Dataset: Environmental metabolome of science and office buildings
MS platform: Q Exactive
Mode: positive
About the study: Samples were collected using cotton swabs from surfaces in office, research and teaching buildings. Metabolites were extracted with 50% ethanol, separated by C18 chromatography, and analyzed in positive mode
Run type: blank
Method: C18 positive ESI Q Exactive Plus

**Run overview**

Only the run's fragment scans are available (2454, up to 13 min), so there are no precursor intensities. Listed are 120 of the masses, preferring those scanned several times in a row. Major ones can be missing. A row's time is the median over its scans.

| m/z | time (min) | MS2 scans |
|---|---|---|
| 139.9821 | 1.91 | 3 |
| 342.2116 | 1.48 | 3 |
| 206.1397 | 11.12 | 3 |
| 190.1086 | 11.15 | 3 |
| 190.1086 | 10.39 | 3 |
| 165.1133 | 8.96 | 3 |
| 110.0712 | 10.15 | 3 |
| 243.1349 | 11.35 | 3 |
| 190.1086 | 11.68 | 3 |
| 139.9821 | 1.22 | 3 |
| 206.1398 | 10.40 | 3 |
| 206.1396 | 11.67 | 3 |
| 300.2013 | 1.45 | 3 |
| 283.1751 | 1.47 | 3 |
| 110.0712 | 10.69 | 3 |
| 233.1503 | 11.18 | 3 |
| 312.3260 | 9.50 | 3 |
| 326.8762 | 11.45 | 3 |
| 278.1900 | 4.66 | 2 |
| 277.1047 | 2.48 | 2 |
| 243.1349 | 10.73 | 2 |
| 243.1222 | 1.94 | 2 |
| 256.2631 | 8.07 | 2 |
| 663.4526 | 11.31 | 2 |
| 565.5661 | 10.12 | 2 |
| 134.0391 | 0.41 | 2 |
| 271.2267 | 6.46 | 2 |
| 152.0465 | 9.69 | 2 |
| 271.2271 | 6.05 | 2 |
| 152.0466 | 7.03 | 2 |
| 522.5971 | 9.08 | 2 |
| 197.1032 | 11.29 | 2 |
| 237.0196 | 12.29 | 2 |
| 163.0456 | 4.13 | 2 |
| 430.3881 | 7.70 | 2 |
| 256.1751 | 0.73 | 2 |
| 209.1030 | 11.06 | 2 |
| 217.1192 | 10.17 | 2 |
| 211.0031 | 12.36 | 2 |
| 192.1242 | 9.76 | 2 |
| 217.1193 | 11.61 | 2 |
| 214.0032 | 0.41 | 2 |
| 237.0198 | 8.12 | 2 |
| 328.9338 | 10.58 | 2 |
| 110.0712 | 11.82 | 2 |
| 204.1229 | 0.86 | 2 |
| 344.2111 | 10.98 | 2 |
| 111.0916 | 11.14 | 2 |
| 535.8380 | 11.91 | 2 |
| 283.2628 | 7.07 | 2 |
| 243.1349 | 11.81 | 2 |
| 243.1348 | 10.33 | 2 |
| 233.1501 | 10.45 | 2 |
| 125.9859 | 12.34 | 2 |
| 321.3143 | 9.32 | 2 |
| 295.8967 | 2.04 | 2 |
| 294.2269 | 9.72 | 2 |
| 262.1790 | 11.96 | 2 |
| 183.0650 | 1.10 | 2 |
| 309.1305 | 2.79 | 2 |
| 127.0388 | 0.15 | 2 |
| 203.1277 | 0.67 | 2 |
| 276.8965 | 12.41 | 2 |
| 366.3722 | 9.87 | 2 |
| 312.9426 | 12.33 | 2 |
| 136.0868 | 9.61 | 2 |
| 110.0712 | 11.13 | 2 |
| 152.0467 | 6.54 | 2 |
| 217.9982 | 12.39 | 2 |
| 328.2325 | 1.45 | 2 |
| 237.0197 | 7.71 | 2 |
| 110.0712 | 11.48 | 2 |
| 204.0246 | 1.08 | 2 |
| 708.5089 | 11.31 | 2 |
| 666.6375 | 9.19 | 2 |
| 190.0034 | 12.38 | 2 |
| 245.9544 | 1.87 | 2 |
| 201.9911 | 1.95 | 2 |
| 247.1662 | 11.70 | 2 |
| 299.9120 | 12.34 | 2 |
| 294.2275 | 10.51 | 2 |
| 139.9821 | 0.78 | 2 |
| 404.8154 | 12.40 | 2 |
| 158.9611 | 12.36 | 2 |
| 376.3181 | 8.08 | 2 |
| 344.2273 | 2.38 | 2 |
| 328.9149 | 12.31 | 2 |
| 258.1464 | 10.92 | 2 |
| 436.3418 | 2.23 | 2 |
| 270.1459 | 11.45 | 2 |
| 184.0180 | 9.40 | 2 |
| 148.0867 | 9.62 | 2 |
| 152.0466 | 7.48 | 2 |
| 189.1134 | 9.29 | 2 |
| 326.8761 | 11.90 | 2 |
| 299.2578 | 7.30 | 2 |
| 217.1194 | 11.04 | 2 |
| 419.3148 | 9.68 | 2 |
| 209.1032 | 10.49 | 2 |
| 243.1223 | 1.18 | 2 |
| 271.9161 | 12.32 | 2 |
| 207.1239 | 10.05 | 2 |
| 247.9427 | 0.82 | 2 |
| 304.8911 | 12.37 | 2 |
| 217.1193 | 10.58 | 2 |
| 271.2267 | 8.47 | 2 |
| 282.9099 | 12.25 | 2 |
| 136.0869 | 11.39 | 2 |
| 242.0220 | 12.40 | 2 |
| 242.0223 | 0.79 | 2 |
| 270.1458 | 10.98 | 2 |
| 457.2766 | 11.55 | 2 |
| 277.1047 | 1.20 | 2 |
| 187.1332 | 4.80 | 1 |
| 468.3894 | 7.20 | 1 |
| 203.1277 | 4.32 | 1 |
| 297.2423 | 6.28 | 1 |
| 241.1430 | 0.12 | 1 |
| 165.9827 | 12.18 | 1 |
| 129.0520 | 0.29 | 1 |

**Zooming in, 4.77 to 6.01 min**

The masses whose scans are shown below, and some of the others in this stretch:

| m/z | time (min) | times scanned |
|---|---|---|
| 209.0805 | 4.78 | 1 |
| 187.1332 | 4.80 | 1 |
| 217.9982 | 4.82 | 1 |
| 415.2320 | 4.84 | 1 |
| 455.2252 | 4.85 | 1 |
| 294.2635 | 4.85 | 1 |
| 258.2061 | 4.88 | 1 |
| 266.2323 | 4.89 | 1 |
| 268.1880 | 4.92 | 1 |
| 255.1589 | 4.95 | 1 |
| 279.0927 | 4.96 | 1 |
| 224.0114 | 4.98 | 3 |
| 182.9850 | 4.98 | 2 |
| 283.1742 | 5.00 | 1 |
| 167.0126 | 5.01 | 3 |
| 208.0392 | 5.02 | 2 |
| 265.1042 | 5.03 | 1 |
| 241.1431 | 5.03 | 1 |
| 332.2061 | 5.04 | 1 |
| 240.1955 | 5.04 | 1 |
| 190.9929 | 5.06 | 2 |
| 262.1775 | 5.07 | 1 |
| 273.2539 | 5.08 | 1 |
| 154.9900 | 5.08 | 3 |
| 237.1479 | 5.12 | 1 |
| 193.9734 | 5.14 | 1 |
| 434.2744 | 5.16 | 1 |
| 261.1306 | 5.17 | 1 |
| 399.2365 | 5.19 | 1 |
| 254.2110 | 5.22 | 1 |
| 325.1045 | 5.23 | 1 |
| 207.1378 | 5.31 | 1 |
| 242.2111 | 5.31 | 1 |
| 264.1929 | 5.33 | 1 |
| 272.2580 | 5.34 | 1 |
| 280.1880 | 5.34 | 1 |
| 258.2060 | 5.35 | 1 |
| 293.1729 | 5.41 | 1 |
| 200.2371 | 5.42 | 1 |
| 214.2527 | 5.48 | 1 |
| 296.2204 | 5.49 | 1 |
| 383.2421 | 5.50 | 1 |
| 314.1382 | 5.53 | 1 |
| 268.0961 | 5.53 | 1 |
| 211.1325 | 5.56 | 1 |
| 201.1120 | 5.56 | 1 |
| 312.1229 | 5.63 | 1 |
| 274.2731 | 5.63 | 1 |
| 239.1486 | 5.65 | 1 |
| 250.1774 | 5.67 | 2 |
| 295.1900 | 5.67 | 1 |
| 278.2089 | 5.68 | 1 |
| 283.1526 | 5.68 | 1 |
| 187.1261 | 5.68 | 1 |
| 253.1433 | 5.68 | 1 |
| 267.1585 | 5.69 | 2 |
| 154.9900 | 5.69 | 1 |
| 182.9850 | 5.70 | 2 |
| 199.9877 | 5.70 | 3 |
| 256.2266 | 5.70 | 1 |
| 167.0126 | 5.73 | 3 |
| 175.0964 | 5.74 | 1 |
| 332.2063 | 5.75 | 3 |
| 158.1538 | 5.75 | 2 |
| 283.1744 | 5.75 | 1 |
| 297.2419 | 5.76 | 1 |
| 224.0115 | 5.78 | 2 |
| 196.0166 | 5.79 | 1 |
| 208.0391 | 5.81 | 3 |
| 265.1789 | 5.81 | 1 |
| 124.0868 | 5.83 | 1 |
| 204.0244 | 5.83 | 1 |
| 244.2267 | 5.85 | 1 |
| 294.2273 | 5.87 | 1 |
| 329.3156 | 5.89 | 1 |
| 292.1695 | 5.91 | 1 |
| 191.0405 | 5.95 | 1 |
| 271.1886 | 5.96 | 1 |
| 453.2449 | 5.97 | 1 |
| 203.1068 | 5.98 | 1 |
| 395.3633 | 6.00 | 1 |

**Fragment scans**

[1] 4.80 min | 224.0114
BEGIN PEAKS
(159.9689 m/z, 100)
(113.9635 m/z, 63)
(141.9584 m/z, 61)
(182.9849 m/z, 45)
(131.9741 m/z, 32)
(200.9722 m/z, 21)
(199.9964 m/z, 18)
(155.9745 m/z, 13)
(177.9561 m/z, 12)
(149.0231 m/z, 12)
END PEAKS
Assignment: Likely iron adduct ion: FeC7H10N3O2+. (p = 0.86)

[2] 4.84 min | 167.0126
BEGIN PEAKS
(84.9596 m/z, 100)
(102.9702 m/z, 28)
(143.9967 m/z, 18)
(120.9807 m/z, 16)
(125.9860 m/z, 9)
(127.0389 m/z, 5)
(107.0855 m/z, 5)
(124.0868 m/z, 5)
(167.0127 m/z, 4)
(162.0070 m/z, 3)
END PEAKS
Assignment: Reads as inorganic or metal-containing ion. (p = 0.80)

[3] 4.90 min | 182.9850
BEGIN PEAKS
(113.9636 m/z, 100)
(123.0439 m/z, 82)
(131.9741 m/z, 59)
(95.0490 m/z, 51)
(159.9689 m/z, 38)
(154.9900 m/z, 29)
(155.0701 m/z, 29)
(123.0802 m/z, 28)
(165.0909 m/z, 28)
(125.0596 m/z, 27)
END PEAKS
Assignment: Likely iron adduct ion: FeC5H7N2O2+. This scan alone may not settle the call. (p = 0.92)

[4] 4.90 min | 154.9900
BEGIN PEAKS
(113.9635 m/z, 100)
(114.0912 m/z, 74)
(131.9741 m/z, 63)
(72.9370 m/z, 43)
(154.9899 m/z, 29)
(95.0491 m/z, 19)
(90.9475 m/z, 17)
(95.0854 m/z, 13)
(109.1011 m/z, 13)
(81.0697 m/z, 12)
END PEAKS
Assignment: Likely iron adduct ion: FeC4H7N2O+. (p = 0.93)

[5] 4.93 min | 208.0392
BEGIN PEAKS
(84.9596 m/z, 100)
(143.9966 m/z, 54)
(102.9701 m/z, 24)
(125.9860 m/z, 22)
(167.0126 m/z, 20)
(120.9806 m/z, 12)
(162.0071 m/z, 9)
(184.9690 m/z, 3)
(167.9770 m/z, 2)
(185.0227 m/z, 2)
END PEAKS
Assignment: Likely calcium adduct ion: CaC7H10N3O2+. (p = 0.63)

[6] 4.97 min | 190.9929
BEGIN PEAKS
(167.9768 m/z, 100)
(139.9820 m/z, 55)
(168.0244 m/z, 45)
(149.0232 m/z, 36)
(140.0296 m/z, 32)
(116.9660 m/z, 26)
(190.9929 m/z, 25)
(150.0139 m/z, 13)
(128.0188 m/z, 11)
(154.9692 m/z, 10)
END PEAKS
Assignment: Reads as inorganic or metal-containing ion. (p = 0.80)

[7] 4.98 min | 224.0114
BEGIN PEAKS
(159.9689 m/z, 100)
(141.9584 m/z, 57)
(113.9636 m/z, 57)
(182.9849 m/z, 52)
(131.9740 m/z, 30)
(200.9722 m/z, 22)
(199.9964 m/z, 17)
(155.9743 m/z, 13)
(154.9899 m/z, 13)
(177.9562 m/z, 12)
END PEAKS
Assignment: Likely iron adduct ion: FeC7H10N3O2+. (p = 0.86)

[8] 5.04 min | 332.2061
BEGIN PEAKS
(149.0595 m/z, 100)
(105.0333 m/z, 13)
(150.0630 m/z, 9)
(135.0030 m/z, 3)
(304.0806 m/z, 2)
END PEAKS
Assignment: Likely formula C16H26O6 ([M+NH4]+, ion C16H30NO6+). This scan alone may not settle the call. (p = 0.81).
Peak formulas, by exact mass:
m/z 105.0333 C7H5O+
m/z 149.0595 C9H9O2+

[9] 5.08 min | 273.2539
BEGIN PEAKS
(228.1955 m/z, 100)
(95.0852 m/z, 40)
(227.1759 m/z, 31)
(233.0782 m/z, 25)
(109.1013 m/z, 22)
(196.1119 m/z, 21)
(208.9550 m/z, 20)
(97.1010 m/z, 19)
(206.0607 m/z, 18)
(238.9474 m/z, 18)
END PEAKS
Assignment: Precursor loses C2H7N to 228.1955. Small ions: 109.1013 C8H13+, 97.1010 C7H13+, 95.0852 C7H11+.

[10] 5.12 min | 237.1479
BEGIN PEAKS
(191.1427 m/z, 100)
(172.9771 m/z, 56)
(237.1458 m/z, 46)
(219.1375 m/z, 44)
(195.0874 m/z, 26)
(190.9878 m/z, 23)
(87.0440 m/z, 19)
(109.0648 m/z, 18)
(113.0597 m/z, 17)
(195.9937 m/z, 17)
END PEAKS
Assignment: Likely formula C14H20O3 ([M+H]+, ion C14H21O3+). (p = 0.91).
Peak formulas, by exact mass:
m/z 87.0440 C4H7O2+
m/z 109.0648 C7H9O+
m/z 113.0597 C6H9O2+
m/z 191.1427 C13H19O+
m/z 219.1375 C14H19O2+
m/z 237.1458 C14H21O3+ (precursor)

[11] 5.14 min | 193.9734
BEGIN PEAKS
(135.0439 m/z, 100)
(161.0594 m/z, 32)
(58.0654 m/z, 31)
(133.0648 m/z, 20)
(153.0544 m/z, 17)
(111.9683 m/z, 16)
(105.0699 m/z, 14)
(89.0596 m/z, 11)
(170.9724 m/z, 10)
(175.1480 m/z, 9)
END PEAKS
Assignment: Unknown.

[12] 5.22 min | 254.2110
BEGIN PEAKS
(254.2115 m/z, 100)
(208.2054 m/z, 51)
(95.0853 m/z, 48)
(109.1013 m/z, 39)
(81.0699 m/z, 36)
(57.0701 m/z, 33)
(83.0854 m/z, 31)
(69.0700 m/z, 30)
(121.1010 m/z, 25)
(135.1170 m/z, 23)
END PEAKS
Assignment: Ion formula C15H28NO2+; adduct and structure open. (p = 1.00).
Peak formulas, by exact mass:
m/z 57.0701 C4H9+
m/z 69.0700 C5H9+
m/z 81.0699 C6H9+
m/z 83.0854 C6H11+
m/z 95.0853 C7H11+
m/z 109.1013 C8H13+
m/z 121.1010 C9H13+
m/z 135.1170 C10H15+
m/z 208.2054 C14H26N+
m/z 254.2115 C15H28NO2+ (precursor)

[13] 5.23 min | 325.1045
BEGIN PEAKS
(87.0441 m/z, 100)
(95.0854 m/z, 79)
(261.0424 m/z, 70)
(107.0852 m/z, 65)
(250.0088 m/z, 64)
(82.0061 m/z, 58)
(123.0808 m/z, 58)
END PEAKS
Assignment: [M+K]+ of C14H22O6; best candidate, uncertain: C=C(C)C(=O)OCCOCCOCCOC(=O)C(=C)C. Another ion of the same compound would help confirm this. (p = 0.57).
Peak formulas, by exact mass:
m/z 87.0441 C4H7O2+
m/z 95.0854 C7H11+
m/z 107.0852 C8H11+
m/z 123.0808 C8H11O+

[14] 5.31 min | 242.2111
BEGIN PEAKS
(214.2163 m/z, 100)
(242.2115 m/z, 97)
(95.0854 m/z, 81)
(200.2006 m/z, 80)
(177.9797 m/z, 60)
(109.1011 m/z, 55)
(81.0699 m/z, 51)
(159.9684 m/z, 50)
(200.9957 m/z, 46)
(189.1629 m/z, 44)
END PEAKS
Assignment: Ion formula C14H28NO2+; adduct and structure open. (p = 1.00).
Peak formulas, by exact mass:
m/z 81.0699 C6H9+
m/z 95.0854 C7H11+
m/z 109.1011 C8H13+
m/z 189.1629 C14H21+
m/z 200.2006 C12H26NO+
m/z 214.2163 C13H28NO+
m/z 242.2115 C14H28NO2+ (precursor)

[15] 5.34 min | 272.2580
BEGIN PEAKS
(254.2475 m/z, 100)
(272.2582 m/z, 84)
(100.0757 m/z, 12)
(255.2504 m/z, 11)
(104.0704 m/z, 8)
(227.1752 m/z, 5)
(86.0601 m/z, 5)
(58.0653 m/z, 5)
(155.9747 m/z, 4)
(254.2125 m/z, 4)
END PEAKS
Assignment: Likely formula C16H33NO2 ([M+H]+, ion C16H34NO2+). (p = 0.78).
Peak formulas, by exact mass:
m/z 58.0653 C3H8N+
m/z 86.0601 C4H8NO+
m/z 100.0757 C5H10NO+
m/z 104.0704 C4H10NO2+
m/z 254.2475 C16H32NO+
m/z 272.2582 C16H34NO2+ (precursor)
Ranked candidates for C16H33NO2 [M+H]+:
CCCCCCCCCCCCN1CCOC(O)C1 (in silico) (11%)
not listed (89%)

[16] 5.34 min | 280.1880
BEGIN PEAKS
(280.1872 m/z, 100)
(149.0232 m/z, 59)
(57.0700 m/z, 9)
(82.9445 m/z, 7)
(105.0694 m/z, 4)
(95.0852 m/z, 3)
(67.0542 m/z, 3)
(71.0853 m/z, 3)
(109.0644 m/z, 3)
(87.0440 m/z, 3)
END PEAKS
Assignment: Small ions: 95.0852 C7H11+, 71.0853 C5H11+, 67.0542 C5H7+, 57.0700 C4H9+.

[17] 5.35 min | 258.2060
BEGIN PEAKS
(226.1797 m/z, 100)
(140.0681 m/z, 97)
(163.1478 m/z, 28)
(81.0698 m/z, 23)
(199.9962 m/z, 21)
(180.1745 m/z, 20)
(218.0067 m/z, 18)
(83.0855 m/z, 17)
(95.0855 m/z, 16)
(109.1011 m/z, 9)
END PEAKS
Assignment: Likely formula C14H27NO3 ([M+H]+, ion C14H28NO3+). (p = 0.86).
Peak formulas, by exact mass:
m/z 81.0698 C6H9+
m/z 83.0855 C6H11+
m/z 95.0855 C7H11+
m/z 109.1011 C8H13+
m/z 163.1478 C12H19+
m/z 180.1745 C12H22N+
m/z 226.1797 C13H24NO2+

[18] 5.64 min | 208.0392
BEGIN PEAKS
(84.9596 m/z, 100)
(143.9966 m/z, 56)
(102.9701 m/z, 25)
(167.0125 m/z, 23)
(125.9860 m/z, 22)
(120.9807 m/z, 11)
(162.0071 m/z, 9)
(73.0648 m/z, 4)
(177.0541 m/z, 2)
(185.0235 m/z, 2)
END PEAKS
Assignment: Likely calcium adduct ion: CaC7H10N3O2+. (p = 0.63)

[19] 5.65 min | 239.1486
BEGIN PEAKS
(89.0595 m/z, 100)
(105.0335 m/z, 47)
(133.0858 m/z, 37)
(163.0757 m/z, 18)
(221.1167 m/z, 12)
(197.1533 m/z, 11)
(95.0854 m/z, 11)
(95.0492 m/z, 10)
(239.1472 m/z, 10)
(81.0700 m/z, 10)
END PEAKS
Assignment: [M+H]+ of C10H22O6; a weak lead is pentaethylene glycol, OCCOCCOCCOCCOCCO or something close to it. (p = 0.69).
Peak formulas, by exact mass:
m/z 81.0700 C6H9+
m/z 89.0595 C4H9O2+
m/z 95.0492 C6H7O+
m/z 95.0854 C7H11+
m/z 105.0335 C7H5O+
m/z 133.0858 C6H13O3+
m/z 239.1472 C10H23O6+ (precursor)
Ranked candidates for C10H22O6 [M+H]+:
pentaethylene glycol, OCCOCCOCCOCCOCCO (31%)
not listed (69%)

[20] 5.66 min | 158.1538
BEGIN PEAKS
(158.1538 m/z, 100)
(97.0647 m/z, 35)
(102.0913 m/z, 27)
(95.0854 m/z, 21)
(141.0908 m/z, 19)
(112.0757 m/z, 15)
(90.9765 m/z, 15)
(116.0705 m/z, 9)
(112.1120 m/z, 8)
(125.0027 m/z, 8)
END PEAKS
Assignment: Likely formula C9H19NO ([M+H]+, ion C9H20NO+).

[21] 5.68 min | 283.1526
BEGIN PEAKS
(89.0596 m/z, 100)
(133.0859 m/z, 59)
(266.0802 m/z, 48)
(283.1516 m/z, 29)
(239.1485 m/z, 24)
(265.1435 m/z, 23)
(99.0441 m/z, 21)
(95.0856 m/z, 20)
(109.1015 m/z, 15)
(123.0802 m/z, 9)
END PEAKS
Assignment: Likely formula C15H22O5 ([M+H]+, ion C15H23O5+). (p = 0.86).
Peak formulas, by exact mass:
m/z 89.0596 C4H9O2+
m/z 95.0856 C7H11+
m/z 99.0441 C5H7O2+
m/z 109.1015 C8H13+
m/z 123.0802 C8H11O+
m/z 133.0859 C6H13O3+
m/z 265.1435 C15H21O4+
m/z 283.1516 C15H23O5+ (precursor)

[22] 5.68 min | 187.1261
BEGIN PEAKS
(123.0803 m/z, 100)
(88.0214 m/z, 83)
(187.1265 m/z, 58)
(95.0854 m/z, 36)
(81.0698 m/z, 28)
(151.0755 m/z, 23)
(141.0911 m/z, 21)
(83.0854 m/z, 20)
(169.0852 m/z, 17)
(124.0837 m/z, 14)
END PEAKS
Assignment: Tentative composition C9H19N2S+. (p = 0.55).
Peak formulas, by exact mass:
m/z 81.0698 C6H9+
m/z 83.0854 C6H11+
m/z 88.0214 C3H6NS+
m/z 95.0854 C7H11+
m/z 187.1265 C9H19N2S+ (precursor)
Ranked candidates for C9H18N2S [M+H]+:
3-cyclohexyl-1,1-dimethylthiourea, CN(C)C(=S)NC1CCCCC1 (37%)
not listed (63%)

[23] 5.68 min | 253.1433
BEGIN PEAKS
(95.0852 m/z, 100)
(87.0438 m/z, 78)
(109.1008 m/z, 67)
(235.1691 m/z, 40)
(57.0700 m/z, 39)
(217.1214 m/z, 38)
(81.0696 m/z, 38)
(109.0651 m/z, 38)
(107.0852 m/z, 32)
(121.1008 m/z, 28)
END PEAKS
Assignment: Ion formula C14H21O4+; adduct and structure open. (p = 0.91).
Peak formulas, by exact mass:
m/z 57.0700 C4H9+
m/z 81.0696 C6H9+
m/z 87.0438 C4H7O2+
m/z 95.0852 C7H11+
m/z 107.0852 C8H11+
m/z 109.0651 C7H9O+
m/z 109.1008 C8H13+
m/z 121.1008 C9H13+
m/z 217.1214 C14H17O2+

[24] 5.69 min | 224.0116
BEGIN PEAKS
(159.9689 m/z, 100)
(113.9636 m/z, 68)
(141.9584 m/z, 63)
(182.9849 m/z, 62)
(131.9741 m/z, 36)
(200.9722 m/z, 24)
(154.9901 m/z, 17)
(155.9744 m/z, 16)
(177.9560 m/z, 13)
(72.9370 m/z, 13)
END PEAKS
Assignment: Likely iron adduct ion: FeC7H10N3O2+. (p = 0.86)

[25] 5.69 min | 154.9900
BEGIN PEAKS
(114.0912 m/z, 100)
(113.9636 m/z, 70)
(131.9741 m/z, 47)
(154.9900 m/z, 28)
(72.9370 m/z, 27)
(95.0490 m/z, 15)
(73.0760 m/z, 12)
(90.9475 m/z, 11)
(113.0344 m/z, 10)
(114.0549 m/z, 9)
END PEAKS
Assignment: Likely iron adduct ion: FeC4H7N2O+. This scan alone may not settle the call. (p = 0.94)

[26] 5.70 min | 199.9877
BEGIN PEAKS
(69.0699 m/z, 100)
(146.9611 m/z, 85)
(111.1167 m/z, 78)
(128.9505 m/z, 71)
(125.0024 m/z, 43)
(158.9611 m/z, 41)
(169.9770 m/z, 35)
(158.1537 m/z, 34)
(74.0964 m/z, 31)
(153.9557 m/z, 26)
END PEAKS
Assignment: Likely iron adduct ion: FeC5H8N2O3+. (p = 0.96)

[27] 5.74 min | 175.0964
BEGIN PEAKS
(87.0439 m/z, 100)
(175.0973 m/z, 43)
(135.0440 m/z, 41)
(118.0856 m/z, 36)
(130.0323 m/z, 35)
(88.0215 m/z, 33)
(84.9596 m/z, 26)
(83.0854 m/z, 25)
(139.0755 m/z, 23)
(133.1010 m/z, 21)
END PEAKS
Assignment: Likely formula C8H14O4 ([M+H]+, ion C8H15O4+).

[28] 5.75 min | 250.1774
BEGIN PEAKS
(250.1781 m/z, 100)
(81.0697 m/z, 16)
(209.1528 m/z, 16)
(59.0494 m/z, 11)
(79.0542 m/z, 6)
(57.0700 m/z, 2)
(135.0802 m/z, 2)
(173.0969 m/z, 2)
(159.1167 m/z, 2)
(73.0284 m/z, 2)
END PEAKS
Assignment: [M+Na]+ of C13H25NO2; a weak lead is 13-aminotridec-8-enoic acid, NCCCCC=CCCCCCCC(=O)O or something close to it. (p = 0.61). Likely class: Fatty Acyls. Another ion of the same compound would help confirm this.
Peak formulas, by exact mass:
m/z 57.0700 C4H9+
m/z 59.0494 C3H7O+
m/z 73.0284 C3H5O2+
m/z 79.0542 C6H7+
m/z 81.0697 C6H9+
m/z 135.0802 C9H11O+
m/z 159.1167 C12H15+
m/z 209.1528 C13H21O2+
m/z 250.1781 C13H25NNaO2+ (precursor)

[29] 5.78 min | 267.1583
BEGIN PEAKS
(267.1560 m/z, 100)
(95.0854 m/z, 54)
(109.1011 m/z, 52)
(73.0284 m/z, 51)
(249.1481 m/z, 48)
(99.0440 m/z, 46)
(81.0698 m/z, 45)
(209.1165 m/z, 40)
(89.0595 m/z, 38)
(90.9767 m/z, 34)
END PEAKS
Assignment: Precursor loses H2O to 249.1481. Tentative formulas, best first: C15H23O4+, score 0.89. Under C15H23O4+: assigned ions: 249.1481 C15H21O3+, 209.1165 C12H17O3+, 109.1011 C8H13+, 99.0440 C5H7O2+, 95.0854 C7H11+, 81.0698 C6H9+, 73.0284 C3H5O2+.

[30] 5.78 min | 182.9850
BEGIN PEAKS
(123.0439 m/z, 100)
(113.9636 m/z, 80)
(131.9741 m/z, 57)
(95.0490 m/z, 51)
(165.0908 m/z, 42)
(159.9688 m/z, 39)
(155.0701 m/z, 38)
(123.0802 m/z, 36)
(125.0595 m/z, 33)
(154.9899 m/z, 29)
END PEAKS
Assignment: Likely iron adduct ion: FeC5H7N2O2+. This scan alone may not settle the call. (p = 0.92)

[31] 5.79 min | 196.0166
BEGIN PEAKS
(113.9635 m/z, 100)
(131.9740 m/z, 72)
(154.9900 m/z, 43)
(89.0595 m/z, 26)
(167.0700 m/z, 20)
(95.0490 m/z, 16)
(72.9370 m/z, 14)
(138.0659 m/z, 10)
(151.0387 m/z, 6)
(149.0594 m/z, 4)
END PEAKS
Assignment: Likely iron adduct ion: FeC6H10N3O+. (p = 0.73)

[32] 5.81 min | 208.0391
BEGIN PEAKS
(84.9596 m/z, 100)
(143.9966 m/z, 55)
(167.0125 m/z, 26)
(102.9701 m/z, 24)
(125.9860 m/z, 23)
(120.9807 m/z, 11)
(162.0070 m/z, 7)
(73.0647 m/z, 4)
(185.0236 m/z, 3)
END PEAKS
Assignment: Likely calcium adduct ion: CaC7H10N3O2+. This scan alone may not settle the call. (p = 0.79)

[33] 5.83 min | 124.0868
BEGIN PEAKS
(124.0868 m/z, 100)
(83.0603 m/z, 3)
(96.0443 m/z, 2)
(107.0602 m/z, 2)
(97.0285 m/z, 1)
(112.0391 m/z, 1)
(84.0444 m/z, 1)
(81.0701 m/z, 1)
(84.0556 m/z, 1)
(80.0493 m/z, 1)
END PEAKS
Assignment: Ion formula C6H10N3+; adduct and structure open. (p = 1.00). Likely class: Diazines.
Peak formulas, by exact mass:
m/z 80.0493 C5H6N+
m/z 83.0603 C4H7N2+
m/z 84.0556 C3H6N3+
m/z 107.0602 C6H7N2+
m/z 124.0868 C6H10N3+ (precursor)

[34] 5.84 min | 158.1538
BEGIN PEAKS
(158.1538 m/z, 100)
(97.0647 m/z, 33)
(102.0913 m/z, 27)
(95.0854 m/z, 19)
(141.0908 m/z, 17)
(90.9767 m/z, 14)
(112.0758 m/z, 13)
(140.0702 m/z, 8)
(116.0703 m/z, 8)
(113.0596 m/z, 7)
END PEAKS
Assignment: Likely formula C9H19NO ([M+H]+, ion C9H20NO+).

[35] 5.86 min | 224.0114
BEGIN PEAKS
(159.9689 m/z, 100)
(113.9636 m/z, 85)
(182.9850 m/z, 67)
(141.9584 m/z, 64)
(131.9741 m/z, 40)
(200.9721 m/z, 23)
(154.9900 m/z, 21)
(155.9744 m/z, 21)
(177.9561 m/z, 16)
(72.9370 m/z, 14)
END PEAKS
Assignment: Likely iron adduct ion: FeC7H10N3O2+. (p = 0.86)

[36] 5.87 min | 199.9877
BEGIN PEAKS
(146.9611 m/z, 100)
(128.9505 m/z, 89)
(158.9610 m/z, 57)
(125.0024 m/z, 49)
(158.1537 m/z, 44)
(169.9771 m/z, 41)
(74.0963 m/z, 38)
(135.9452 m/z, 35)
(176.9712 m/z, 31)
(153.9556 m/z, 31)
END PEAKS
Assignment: Reads as inorganic or metal-containing ion. (p = 0.80)

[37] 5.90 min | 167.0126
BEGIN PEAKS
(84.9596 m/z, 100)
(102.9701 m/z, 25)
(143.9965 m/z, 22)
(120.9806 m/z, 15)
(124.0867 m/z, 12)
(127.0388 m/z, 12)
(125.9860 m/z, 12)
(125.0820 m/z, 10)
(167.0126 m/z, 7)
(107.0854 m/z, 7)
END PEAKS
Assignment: Reads as inorganic or metal-containing ion. (p = 0.80)

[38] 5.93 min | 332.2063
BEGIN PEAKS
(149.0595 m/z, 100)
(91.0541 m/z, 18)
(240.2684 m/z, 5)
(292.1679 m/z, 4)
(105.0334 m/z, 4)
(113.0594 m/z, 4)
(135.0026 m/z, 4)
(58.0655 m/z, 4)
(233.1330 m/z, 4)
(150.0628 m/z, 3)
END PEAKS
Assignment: Tentative composition C16H30NO6+. This spectrum alone may not be enough to confirm it. (p = 0.78).
Peak formulas, by exact mass:
m/z 91.0541 C7H7+
m/z 105.0334 C7H5O+
m/z 113.0594 C6H9O2+
m/z 149.0595 C9H9O2+

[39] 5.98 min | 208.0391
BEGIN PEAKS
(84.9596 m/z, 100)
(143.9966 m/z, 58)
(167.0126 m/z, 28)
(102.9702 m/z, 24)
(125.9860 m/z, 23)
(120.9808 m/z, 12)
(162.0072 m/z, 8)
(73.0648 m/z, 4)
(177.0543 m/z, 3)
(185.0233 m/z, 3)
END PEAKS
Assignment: Likely calcium adduct ion: CaC7H10N3O2+. (p = 0.63)

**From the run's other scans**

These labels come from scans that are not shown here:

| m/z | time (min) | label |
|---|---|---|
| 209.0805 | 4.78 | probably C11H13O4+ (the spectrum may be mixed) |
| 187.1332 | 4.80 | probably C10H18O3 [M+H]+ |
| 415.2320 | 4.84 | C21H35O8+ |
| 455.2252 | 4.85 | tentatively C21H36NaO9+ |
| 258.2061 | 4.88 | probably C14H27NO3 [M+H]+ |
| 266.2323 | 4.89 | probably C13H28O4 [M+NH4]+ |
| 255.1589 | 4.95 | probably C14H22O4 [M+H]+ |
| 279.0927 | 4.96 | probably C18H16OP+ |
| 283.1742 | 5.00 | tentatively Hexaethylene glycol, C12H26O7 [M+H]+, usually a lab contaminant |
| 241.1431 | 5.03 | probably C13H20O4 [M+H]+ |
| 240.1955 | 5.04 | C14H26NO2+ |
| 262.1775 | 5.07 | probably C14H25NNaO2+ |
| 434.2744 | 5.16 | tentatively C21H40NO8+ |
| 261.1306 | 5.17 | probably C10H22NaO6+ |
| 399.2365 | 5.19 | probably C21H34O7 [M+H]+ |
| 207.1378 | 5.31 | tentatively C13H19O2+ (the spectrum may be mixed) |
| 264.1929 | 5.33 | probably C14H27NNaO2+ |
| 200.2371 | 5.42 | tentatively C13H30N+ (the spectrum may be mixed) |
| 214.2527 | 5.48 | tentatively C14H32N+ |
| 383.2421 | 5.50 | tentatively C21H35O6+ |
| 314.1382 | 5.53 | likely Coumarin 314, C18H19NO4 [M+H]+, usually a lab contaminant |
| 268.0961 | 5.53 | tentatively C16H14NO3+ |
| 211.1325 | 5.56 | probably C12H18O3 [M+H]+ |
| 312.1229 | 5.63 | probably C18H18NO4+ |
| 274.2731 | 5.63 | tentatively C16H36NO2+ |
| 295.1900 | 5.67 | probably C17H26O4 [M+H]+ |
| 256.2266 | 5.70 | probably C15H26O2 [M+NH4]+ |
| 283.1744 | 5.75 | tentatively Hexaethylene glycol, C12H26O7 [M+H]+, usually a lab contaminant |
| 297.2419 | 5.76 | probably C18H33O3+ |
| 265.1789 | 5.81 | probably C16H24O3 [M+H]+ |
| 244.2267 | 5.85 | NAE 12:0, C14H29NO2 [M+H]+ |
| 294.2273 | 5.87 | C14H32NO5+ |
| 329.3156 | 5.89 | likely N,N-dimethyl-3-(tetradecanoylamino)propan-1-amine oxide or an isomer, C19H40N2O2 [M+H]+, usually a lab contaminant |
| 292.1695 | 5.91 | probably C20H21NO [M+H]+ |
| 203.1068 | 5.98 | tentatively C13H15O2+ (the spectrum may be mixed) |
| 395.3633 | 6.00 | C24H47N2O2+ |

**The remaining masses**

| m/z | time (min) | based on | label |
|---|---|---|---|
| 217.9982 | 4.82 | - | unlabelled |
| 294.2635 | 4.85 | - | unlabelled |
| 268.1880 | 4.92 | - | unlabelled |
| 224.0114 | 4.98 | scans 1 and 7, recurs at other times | probably an iron adduct ion (perhaps background, or a peak's tail) |
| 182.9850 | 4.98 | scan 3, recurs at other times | probably an iron adduct ion (perhaps background, or a peak's tail) |
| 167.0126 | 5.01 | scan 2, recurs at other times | probably an inorganic or metal-containing ion (perhaps background, or a peak's tail) |
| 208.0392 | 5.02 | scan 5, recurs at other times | probably a calcium adduct ion (perhaps background, or a peak's tail) |
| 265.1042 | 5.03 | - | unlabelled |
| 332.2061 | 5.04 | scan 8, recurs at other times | probably C16H26O6 [M+NH4]+ (perhaps background, or a peak's tail) |
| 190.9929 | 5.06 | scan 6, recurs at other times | probably an inorganic or metal-containing ion (perhaps background, or a peak's tail) |
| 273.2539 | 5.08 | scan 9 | unlabelled |
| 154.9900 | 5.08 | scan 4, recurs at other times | probably an iron adduct ion (perhaps background, or a peak's tail) |
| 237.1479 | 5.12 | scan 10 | probably C14H20O3 [M+H]+ |
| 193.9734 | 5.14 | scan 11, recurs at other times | unlabelled (perhaps background, or a peak's tail) |
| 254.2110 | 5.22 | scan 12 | C15H28NO2+ |
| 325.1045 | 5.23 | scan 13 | tentatively C=C(C)C(=O)OCCOCCOCCOC(=O)C(=C)C, C14H22O6 [M+K]+, usually a lab contaminant |
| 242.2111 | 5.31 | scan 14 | C14H28NO2+ |
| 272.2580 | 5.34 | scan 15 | probably C16H33NO2 [M+H]+ |
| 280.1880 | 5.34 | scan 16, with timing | probably [M+Na]+ of the molecule that gives 258.2060 (C14H27NO3) |
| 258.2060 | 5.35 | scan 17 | probably C14H27NO3 [M+H]+ |
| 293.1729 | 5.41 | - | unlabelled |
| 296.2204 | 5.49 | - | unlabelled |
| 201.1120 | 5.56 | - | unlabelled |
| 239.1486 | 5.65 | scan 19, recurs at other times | tentatively pentaethylene glycol or an isomer, C10H22O6 [M+H]+, usually a lab contaminant (perhaps background, or a peak's tail) |
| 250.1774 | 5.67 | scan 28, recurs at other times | tentatively 13-aminotridec-8-enoic acid or an isomer, C13H25NO2 [M+Na]+ (perhaps background, or a peak's tail) |
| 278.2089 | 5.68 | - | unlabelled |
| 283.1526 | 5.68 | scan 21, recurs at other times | probably C15H22O5 [M+H]+ (perhaps background, or a peak's tail) |
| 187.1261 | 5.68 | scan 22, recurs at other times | tentatively C9H19N2S+ (perhaps background, or a peak's tail) |
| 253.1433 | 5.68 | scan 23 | C14H21O4+ |
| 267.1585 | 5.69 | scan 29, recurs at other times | unlabelled (perhaps background, or a peak's tail) |
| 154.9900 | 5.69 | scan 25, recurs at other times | probably an iron adduct ion (perhaps background, or a peak's tail) |
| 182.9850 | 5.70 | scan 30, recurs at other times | probably an iron adduct ion (perhaps background, or a peak's tail) |
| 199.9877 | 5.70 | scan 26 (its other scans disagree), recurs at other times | probably an iron adduct ion (perhaps background, or a peak's tail) |
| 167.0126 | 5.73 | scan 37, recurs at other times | probably an inorganic or metal-containing ion (perhaps background, or a peak's tail) |
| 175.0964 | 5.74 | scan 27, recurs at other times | probably C8H14O4 [M+H]+ (perhaps background, or a peak's tail) |
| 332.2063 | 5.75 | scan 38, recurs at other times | tentatively C16H30NO6+ (perhaps background, or a peak's tail) |
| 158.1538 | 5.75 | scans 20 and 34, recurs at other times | probably C9H19NO [M+H]+ (perhaps background, or a peak's tail) |
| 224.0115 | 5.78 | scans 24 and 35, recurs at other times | probably an iron adduct ion (perhaps background, or a peak's tail) |
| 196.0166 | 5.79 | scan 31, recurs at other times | probably an iron adduct ion (perhaps background, or a peak's tail) |
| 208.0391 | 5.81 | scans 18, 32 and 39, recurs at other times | probably a calcium adduct ion (perhaps background, or a peak's tail) |
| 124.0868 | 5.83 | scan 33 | C6H10N3+ |
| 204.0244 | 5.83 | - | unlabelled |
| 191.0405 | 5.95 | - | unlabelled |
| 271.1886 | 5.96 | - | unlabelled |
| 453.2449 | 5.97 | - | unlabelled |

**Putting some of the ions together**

- At 5.35 min, 2 masses probably come from one molecule, C14H27NO3: 258.2060 [M+H]+ and 280.1880 [M+Na]+.